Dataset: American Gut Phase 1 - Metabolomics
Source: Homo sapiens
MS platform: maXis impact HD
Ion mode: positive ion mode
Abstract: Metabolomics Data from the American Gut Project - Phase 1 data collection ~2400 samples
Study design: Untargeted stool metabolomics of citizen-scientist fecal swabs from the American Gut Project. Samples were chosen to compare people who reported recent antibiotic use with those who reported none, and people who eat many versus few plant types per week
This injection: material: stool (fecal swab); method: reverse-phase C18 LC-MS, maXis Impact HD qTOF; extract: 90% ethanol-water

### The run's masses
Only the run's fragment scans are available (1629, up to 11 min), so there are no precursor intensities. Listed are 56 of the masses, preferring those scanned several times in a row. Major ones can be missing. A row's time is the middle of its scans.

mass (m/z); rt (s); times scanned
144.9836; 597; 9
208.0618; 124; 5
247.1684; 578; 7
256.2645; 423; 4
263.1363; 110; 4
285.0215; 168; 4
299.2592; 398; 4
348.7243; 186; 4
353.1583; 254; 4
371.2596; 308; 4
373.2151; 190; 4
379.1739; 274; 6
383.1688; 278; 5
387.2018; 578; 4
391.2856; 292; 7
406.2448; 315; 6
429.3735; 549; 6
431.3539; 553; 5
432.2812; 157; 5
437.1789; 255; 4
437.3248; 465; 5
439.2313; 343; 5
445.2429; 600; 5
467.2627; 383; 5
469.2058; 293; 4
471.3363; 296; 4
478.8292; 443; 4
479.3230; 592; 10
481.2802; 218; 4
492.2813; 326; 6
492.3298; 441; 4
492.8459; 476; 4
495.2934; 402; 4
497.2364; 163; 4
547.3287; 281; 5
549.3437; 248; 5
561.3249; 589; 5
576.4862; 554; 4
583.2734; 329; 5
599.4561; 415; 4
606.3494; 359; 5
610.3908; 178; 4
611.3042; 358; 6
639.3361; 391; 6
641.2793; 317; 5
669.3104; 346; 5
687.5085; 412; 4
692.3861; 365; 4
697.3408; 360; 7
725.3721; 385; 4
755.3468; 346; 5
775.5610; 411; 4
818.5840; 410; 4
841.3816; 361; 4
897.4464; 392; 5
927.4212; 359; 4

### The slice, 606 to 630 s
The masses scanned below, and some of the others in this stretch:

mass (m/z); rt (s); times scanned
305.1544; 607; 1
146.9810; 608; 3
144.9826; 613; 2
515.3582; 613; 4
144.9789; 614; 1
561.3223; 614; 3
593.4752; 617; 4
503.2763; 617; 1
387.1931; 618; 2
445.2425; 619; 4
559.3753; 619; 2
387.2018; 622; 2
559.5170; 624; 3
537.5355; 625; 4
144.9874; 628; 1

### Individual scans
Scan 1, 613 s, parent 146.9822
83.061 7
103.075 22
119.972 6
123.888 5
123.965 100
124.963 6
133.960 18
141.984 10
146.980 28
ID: Reads as inorganic or metal-containing ion. (p = 0.80)

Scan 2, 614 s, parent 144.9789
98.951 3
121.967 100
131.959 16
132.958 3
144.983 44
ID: Reads as inorganic or metal-containing ion. (p = 0.80)

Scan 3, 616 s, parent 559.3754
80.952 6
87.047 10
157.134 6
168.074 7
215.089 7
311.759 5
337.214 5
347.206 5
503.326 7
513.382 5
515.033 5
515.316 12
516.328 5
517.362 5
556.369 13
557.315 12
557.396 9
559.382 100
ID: Precursor loses C2H2O to 517.362. Fragments with one fitting formula: 157.134 C8H17N2O+. Formula: undetermined. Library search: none.

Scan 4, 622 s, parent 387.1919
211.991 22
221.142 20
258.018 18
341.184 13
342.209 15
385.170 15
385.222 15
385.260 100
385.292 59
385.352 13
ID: Tentative composition C21H27N2O5+. A better scan would help confirm this.

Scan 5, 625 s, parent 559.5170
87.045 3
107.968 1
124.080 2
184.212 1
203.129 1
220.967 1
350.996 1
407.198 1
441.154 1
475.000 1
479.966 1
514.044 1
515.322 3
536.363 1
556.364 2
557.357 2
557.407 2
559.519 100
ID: Tentative composition C34H68N2NaO2+. This ion alone may not settle the call.

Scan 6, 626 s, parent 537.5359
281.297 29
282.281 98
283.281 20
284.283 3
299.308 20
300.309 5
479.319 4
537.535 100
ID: Composition C34H69N2O2+; not identified further. A better scan would help confirm this.

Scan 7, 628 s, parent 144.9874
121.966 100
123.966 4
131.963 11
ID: Reads as inorganic or metal-containing ion. (p = 0.80)

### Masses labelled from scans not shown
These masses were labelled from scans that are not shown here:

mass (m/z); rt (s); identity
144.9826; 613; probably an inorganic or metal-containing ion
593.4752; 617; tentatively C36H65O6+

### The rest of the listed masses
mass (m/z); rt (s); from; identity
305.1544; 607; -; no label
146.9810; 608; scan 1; probably an inorganic or metal-containing ion
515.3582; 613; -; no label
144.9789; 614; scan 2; probably an inorganic or metal-containing ion
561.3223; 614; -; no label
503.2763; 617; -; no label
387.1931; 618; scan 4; tentatively C21H27N2O5+
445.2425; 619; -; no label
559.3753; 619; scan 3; no label
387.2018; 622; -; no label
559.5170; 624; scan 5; tentatively C34H68N2NaO2+
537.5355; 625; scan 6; probably C34H69N2O2+
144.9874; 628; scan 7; probably an inorganic or metal-containing ion